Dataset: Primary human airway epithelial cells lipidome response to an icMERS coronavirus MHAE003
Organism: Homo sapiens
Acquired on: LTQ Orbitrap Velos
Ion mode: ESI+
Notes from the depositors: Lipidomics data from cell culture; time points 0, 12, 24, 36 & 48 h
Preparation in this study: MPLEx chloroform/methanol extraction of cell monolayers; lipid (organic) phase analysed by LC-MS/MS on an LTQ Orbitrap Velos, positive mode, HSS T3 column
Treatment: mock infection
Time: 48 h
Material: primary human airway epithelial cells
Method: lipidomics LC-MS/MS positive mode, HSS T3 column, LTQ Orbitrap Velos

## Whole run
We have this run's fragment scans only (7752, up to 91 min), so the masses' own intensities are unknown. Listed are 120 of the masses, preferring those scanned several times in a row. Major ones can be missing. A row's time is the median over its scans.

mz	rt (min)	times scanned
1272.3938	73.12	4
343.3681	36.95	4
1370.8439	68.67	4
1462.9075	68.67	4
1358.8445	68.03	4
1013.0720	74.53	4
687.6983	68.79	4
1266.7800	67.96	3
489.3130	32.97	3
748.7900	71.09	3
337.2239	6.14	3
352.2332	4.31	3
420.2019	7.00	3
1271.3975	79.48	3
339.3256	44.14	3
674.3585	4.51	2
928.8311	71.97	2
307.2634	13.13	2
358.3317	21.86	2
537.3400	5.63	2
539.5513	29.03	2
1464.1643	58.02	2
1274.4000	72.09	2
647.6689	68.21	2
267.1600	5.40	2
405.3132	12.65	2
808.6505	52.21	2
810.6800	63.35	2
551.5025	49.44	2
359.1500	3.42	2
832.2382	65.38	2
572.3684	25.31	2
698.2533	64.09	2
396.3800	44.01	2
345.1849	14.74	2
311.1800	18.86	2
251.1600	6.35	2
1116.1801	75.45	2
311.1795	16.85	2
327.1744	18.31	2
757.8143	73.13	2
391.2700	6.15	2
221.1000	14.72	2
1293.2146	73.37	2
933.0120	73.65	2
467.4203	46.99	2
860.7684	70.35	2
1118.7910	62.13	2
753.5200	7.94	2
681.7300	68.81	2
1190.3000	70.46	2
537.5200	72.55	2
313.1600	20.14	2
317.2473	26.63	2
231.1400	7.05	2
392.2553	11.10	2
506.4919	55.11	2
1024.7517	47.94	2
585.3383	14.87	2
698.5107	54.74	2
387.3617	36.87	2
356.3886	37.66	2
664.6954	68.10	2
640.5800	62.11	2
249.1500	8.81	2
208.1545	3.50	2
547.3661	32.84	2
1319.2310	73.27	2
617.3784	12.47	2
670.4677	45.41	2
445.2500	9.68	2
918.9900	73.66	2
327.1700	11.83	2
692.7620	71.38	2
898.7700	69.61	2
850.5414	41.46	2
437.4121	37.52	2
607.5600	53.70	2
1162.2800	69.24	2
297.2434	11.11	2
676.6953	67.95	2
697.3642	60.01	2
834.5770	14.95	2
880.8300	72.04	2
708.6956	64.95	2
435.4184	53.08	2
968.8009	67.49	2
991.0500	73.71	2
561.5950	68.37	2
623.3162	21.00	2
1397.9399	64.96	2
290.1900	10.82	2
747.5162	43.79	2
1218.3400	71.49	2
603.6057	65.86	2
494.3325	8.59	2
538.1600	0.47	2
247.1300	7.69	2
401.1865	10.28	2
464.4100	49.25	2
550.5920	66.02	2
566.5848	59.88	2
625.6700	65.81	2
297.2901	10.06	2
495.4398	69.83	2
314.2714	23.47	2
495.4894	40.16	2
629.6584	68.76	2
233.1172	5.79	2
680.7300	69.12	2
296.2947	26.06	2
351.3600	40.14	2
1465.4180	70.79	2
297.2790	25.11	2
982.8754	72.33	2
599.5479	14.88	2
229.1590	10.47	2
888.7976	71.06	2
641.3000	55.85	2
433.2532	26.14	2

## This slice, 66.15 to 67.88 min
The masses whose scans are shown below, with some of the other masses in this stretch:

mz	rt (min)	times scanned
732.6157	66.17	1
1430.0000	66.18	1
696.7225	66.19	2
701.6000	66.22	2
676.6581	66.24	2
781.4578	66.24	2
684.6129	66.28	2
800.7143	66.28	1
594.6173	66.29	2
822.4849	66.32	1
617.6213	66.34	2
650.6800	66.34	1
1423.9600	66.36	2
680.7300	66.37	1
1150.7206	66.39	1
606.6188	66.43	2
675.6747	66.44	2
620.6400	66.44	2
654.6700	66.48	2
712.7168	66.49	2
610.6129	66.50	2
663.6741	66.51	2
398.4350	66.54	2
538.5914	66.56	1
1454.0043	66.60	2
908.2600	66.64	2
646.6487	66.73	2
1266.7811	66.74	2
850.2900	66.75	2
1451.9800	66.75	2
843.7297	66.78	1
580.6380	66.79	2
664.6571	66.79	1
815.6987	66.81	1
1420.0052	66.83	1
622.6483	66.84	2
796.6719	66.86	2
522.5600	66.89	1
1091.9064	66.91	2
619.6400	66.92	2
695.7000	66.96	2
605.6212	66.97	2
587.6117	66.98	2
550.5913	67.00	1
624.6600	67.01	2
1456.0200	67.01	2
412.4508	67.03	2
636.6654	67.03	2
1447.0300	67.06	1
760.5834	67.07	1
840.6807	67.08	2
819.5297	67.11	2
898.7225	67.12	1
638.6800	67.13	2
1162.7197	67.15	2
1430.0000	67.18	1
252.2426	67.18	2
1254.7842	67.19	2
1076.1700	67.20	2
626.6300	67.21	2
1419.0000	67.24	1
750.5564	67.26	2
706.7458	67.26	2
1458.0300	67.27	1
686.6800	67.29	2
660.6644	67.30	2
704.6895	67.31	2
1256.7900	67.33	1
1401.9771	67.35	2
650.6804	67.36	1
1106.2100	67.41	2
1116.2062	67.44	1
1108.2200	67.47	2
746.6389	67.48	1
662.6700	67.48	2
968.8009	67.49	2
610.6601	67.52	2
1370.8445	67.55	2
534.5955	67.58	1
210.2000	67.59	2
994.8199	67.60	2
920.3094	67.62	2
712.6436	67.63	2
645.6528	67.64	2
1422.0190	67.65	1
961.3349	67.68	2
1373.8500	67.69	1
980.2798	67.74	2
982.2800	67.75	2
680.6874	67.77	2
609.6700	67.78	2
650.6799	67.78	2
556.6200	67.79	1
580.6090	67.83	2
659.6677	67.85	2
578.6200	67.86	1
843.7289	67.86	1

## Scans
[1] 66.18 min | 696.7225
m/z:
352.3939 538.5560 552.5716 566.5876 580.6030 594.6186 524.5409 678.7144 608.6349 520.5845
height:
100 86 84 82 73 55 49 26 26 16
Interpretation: Likely inorganic or metal-containing ion. Confidence 0.80.

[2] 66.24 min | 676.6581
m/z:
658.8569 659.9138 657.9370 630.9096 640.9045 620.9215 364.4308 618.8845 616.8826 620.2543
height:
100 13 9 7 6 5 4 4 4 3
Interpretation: Best ion formula, uncertain: C44H86NO3+. A better scan would help confirm this.

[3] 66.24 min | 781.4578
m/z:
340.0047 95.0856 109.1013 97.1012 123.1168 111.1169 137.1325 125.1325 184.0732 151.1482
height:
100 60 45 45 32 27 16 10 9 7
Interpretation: By mass alone: 151.1482 C11H19+, 137.1325 C10H17+, 125.1325 C9H17+, 123.1168 C9H15+, 111.1169 C8H15+, 109.1013 C8H13+, 97.1012 C7H13+, 95.0856 C7H11+.

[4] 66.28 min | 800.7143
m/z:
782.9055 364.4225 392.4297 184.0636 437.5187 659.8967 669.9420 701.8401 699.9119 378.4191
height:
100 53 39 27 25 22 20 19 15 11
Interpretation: Best ion formula, uncertain: C51H94NO5+. A better scan would help confirm this. Much of the strong signal is not assigned to this ion.

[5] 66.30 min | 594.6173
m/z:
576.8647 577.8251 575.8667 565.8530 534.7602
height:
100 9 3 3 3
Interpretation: Best ion formula, uncertain: C39H80NO2+.

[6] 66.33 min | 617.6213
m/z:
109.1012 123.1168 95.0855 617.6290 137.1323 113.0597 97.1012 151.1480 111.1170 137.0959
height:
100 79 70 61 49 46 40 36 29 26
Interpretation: Ranked ion formulas (unconfirmed): C42H81O2+ 0.68. If C42H81O2+: assigned product ions: 151.1480 C11H19+, 137.1323 C10H17+, 137.0959 C9H13O+, 123.1168 C9H15+, 113.0597 C6H9O2+, 111.1170 C8H15+, 109.1012 C8H13+, 97.1012 C7H13+, 95.0855 C7H11+.

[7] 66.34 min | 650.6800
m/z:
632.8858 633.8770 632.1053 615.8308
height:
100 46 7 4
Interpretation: Best ion formula, uncertain: C43H88NO2+. A better scan would help confirm this.

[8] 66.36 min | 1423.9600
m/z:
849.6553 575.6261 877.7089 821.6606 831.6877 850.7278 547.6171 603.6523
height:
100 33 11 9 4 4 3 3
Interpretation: Best ion formula, uncertain: C77H142NaO17P2+. A better scan would help confirm this. Much of the strong signal is not assigned to this ion.

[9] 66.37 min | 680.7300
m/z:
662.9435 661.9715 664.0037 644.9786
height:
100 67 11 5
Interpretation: Likely inorganic or metal-containing ion. A better scan would help confirm this. Confidence 0.78.

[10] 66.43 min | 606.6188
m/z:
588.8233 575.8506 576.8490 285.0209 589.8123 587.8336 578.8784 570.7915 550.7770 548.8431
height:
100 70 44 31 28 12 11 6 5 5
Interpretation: Best ion formula, uncertain: C40H80NO2+. A better scan would help confirm this.

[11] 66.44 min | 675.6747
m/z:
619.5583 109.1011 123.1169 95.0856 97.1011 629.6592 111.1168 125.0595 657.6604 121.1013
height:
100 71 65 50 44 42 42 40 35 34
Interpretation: By mass alone: 123.1169 C9H15+, 121.1013 C9H13+, 111.1168 C8H15+, 109.1011 C8H13+, 97.1011 C7H13+, 95.0856 C7H11+.

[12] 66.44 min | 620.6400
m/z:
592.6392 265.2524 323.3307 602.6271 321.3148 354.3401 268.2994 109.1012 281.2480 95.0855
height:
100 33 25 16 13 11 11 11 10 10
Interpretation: By mass alone: 109.1012 C8H13+, 95.0855 C7H11+.

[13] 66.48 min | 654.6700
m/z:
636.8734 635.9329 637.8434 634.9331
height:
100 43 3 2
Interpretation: Best ion formula, uncertain: C42H86NO3+. The selected precursor is its M+2 isotope peak.

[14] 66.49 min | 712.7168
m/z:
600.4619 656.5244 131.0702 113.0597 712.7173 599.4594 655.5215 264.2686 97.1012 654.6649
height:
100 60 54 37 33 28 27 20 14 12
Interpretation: By mass alone: 97.1012 C7H13+.

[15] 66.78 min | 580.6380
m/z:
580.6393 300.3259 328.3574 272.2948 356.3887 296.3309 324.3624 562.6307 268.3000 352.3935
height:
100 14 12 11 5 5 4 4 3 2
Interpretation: Likely formula C39H81NO ([M+H]+, ion C39H82NO+). Confidence 0.71.
Peak assignments: 268.3000: C18H38N+; 272.2948: C17H38NO+; 296.3309: C20H42N+; 300.3259: C19H42NO+; 324.3624: C22H46N+; 328.3574: C21H46NO+; 352.3935: C24H50N+; 356.3887: C23H50NO+; 562.6307: C39H80N+ (loss of H2O); 580.6393: C39H82NO+ (precursor)

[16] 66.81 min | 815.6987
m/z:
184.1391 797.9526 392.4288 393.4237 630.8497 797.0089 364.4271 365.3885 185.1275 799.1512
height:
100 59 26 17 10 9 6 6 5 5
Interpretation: Best ion formula, uncertain: C47H96N2O6P+. A better scan would help confirm this.

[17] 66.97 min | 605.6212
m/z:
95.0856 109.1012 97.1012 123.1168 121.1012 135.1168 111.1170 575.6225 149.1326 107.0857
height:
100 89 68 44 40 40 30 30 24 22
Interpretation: By mass alone: 149.1326 C11H17+, 135.1168 C10H15+, 123.1168 C9H15+, 121.1012 C9H13+, 111.1170 C8H15+, 109.1012 C8H13+, 107.0857 C8H11+, 97.1012 C7H13+, 95.0856 C7H11+. Ranked ion formulas (unconfirmed): C41H81O2+ 0.44.

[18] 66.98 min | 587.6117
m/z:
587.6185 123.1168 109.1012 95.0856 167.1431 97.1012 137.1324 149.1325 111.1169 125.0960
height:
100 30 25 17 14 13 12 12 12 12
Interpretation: Ranked ion formulas (unconfirmed): C41H79O+ 0.54. If C41H79O+: fragments: 167.1431 C11H19O+, 149.1325 C11H17+, 137.1324 C10H17+, 125.0960 C8H13O+, 123.1168 C9H15+, 111.1169 C8H15+, 109.1012 C8H13+, 97.1012 C7H13+, 95.0856 C7H11+.

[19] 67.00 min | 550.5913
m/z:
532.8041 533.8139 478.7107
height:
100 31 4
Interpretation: Best ion formula, uncertain: C37H76NO+.

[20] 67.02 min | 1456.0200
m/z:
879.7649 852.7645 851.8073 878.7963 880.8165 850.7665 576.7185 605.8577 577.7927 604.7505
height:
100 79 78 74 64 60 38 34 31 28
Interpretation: Best ion formula, uncertain: C81H149O17P2+. This ion alone may not settle the call. Much of the strong signal is not assigned to this ion.

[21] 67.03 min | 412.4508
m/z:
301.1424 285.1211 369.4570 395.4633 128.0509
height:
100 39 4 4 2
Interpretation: Best ion formula, uncertain: C27H58NO+. A better scan would help confirm this. Much of the strong signal is not assigned to this ion.

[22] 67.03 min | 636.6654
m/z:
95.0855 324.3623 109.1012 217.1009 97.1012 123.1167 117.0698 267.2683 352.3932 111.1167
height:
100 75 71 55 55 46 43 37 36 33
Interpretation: Likely formula C42H85NO2 ([M+H]+, ion C42H86NO2+). Confidence 0.79.
Peak assignments: 95.0855: C7H11+; 97.1012: C7H13+; 109.1012: C8H13+; 111.1167: C8H15+; 123.1167: C9H15+; 267.2683: C18H35O+; 324.3623: C22H46N+; 352.3932: C24H50N+

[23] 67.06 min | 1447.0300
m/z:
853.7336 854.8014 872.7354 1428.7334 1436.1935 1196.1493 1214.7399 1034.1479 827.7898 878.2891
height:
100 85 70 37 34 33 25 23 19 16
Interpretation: Best ion formula, uncertain: C79H150NO17P2+. This ion alone may not settle the call. Much of the strong signal is not assigned to this ion.

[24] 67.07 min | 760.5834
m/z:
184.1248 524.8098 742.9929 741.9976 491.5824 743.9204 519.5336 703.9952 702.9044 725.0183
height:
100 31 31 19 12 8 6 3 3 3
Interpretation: Best ion formula, uncertain: C42H83NO8P+. A better scan would help confirm this. Confidence 0.76.

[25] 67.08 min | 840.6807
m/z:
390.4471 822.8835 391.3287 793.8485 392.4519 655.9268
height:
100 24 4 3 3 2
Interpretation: Ion formula C49H95NO7P+; adduct and structure open. A better scan would help confirm this. Much of the strong signal is not assigned to this ion.

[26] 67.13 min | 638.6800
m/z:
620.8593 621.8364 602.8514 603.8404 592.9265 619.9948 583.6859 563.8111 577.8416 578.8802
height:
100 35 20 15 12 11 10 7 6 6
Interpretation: Best ion formula, uncertain: C42H88NO2+.

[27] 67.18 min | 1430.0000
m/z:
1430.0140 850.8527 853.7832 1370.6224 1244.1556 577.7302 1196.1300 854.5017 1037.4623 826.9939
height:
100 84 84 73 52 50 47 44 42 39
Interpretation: Best ion formula, uncertain: C79H147O17P2+. This ion alone may not settle the call. Much of the strong signal is not assigned to this ion.

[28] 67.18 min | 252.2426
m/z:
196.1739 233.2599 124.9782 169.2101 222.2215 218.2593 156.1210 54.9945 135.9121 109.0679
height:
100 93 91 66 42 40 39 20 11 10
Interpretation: Ion formula C15H30N3+; adduct and structure open. A better scan would help confirm this. Much of the strong signal is not assigned to this ion.

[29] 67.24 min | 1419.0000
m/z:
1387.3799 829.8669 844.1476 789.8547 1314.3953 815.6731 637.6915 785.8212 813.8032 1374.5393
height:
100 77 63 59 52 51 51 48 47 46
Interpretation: Best ion formula, uncertain: C77H146NO17P2+. A better scan would help confirm this. Much of the strong signal is not assigned to this ion.

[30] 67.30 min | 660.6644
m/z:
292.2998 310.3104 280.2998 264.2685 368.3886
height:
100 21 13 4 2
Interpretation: Ion formula C44H86NO2+; adduct and structure open. Confidence 1.00.
Peak assignments: 264.2685: C18H34N+; 280.2998: C19H38N+; 292.2998: C20H38N+; 310.3104: C20H40NO+

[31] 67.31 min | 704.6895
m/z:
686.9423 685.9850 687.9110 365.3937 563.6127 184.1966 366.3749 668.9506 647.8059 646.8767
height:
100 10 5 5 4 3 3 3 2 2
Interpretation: Best ion formula, uncertain: C46H90NO3+. This ion alone may not settle the call. Much of the strong signal is not assigned to this ion.

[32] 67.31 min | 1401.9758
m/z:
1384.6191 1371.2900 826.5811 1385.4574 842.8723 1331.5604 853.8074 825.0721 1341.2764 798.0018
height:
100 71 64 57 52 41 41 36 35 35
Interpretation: Best ion formula, uncertain: C77H143O17P2+. This ion alone may not settle the call. Much of the strong signal is not assigned to this ion.

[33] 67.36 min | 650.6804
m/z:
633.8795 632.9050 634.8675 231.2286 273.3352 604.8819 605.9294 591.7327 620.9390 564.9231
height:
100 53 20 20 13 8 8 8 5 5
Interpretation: Best ion formula, uncertain: C43H88NO2+. A better scan would help confirm this.

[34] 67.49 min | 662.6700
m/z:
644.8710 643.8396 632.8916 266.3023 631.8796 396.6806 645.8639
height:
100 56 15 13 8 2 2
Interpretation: Best ion formula, uncertain: C44H86NO2+. The selected precursor is its M+2 isotope peak.

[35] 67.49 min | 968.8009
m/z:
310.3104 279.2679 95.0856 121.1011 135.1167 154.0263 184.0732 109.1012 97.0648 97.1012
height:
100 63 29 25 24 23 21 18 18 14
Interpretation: Likely formula C57H110NO8P ([M+H]+, ion C57H111NO8P+). Confidence 0.76.
Ranked candidates for C57H110NO8P [M+H]+: 0.10 CCCCCCCCC=CCCCCCCCC(=O)OC(COC=CCCCCCCCCCCCCCC)COP(=O)(O)OCCNC(=O)CCCCCCCCCCCCCCCCC; 0.90 other
Peak assignments: 95.0856: C7H11+; 97.0648: C6H9O+; 97.1012: C7H13+; 109.1012: C8H13+; 121.1011: C9H13+; 135.1167: C10H15+; 154.0263: C3H9NO4P+; 184.0732: C5H15NO4P+; 279.2679: C19H35O+; 310.3104: C20H40NO+

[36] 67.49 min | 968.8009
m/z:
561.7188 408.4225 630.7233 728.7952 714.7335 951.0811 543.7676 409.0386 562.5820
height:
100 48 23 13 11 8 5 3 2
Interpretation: Best ion formula, uncertain: C57H111NO8P+. A better scan would help confirm this.

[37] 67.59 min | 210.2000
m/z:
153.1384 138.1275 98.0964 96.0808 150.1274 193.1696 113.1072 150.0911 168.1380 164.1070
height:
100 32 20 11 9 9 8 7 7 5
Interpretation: No annotation.

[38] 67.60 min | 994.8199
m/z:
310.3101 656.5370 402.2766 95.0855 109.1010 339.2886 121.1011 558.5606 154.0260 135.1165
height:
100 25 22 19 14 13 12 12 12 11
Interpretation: Likely formula C59H112NO8P ([M+H]+, ion C59H113NO8P+). Confidence 0.77.
Peak assignments: 95.0855: C7H11+; 109.1010: C8H13+; 121.1011: C9H13+; 135.1165: C10H15+; 154.0260: C3H9NO4P+; 310.3101: C20H40NO+; 339.2886: C21H39O3+; 558.5606: C38H72NO+; 656.5370: C38H75NO5P+

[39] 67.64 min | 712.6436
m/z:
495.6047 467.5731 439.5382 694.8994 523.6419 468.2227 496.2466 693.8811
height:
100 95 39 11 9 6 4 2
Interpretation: Ion formula C43H86NO6+; adduct and structure open. A better scan would help confirm this.

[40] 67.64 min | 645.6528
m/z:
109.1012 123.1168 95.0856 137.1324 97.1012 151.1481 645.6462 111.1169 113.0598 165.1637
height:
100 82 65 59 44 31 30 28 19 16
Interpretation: Best ion formula, uncertain: C44H85O2+. Confidence 0.64.
Peak assignments: 95.0856: C7H11+; 97.1012: C7H13+; 109.1012: C8H13+; 111.1169: C8H15+; 113.0598: C6H9O2+; 123.1168: C9H15+; 137.1324: C10H17+; 151.1481: C11H19+; 165.1637: C12H21+

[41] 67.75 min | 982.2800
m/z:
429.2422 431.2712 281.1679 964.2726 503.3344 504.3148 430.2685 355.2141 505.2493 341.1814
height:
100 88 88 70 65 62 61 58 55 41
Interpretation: Likely siloxane background ion. A better scan would help confirm this. Confidence 0.93.

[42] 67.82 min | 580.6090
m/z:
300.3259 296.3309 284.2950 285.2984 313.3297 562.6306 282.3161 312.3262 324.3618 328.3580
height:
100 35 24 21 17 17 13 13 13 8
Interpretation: Likely inorganic or metal-containing ion. A better scan would help confirm this. Confidence 0.77.

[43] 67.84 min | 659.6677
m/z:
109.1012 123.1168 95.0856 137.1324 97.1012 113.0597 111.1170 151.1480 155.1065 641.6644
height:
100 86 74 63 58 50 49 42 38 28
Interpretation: Ranked ion formulas (unconfirmed): C45H87O2+ 0.76. If C45H87O2+: peaks explained: 155.1065 C9H15O2+, 151.1480 C11H19+, 137.1324 C10H17+, 123.1168 C9H15+, 113.0597 C6H9O2+, 111.1170 C8H15+, 109.1012 C8H13+, 97.1012 C7H13+, 95.0856 C7H11+.

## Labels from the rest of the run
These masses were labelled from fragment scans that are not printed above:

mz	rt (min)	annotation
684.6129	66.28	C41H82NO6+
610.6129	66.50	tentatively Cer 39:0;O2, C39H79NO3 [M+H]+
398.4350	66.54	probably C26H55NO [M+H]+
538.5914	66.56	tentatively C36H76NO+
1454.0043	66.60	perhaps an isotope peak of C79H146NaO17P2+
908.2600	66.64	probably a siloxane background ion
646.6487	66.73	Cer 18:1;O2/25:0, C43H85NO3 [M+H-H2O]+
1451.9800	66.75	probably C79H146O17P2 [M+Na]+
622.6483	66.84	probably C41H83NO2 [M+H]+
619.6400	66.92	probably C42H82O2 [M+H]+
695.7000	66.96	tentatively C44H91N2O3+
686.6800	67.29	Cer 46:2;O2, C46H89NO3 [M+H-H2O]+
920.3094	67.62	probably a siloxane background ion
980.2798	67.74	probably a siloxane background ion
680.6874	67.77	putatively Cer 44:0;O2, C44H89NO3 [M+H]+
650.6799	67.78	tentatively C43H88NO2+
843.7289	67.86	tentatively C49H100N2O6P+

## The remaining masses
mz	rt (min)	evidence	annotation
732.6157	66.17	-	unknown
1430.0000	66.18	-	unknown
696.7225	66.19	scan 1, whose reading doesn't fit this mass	unknown
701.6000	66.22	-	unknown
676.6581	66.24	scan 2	tentatively C44H86NO3+
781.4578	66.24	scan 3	unknown
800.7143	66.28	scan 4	tentatively C51H94NO5+ (the spectrum may be mixed)
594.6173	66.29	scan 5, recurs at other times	tentatively C39H80NO2+ (perhaps background, or a peak's tail)
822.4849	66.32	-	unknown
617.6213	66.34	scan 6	unknown
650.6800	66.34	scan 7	tentatively C43H88NO2+
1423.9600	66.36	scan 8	tentatively C77H142NaO17P2+ (the spectrum may be mixed)
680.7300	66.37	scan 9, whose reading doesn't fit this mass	unknown
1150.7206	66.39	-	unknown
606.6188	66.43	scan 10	tentatively C40H80NO2+
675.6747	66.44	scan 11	unknown
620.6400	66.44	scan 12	unknown
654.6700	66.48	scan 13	perhaps an isotope peak of C42H86NO3+
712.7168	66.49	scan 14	unknown
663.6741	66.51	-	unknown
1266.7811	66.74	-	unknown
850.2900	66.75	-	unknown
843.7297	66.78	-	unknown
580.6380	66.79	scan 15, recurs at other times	probably C39H81NO [M+H]+ (perhaps background, or a peak's tail)
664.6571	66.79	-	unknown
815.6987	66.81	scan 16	tentatively C47H96N2O6P+
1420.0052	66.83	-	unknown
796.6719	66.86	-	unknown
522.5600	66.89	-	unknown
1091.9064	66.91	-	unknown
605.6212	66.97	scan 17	unknown
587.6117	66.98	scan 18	unknown
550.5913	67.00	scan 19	tentatively C37H76NO+
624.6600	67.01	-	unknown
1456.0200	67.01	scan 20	tentatively C81H149O17P2+ (the spectrum may be mixed)
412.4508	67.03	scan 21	tentatively C27H58NO+ (the spectrum may be mixed)
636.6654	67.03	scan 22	probably C42H85NO2 [M+H]+
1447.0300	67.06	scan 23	tentatively C79H150NO17P2+ (the spectrum may be mixed)
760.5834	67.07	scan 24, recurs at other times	tentatively C42H83NO8P+ (perhaps background, or a peak's tail)
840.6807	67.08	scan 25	probably C49H95NO7P+ (the spectrum may be mixed)
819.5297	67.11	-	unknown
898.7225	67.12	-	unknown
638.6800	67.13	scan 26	tentatively C42H88NO2+
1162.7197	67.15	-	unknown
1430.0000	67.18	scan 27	tentatively C79H147O17P2+ (the spectrum may be mixed)
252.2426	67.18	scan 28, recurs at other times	probably C15H30N3+ (the spectrum may be mixed) (perhaps background, or a peak's tail)
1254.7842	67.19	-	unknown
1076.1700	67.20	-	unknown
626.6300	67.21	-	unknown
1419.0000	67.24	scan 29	tentatively C77H146NO17P2+ (the spectrum may be mixed)
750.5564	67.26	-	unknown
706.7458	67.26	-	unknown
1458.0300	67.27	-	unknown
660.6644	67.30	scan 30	C44H86NO2+
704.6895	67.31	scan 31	tentatively C46H90NO3+ (the spectrum may be mixed)
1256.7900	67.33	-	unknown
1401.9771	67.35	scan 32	tentatively C77H143O17P2+ (the spectrum may be mixed)
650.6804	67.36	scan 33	tentatively C43H88NO2+
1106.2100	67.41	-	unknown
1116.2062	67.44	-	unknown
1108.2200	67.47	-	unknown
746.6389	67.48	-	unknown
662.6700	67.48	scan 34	perhaps an isotope peak of C44H86NO2+
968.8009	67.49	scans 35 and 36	probably C57H110NO8P [M+H]+
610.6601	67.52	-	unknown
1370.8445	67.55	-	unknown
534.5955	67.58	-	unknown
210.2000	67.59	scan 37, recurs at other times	unknown (perhaps background, or a peak's tail)
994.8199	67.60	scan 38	probably C59H112NO8P [M+H]+
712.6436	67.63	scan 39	probably C43H86NO6+
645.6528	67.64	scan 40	tentatively C44H85O2+
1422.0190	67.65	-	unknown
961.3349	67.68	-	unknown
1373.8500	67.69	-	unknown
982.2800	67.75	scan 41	probably a siloxane background ion
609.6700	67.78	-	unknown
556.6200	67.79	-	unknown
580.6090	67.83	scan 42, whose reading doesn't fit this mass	unknown
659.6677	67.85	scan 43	unknown
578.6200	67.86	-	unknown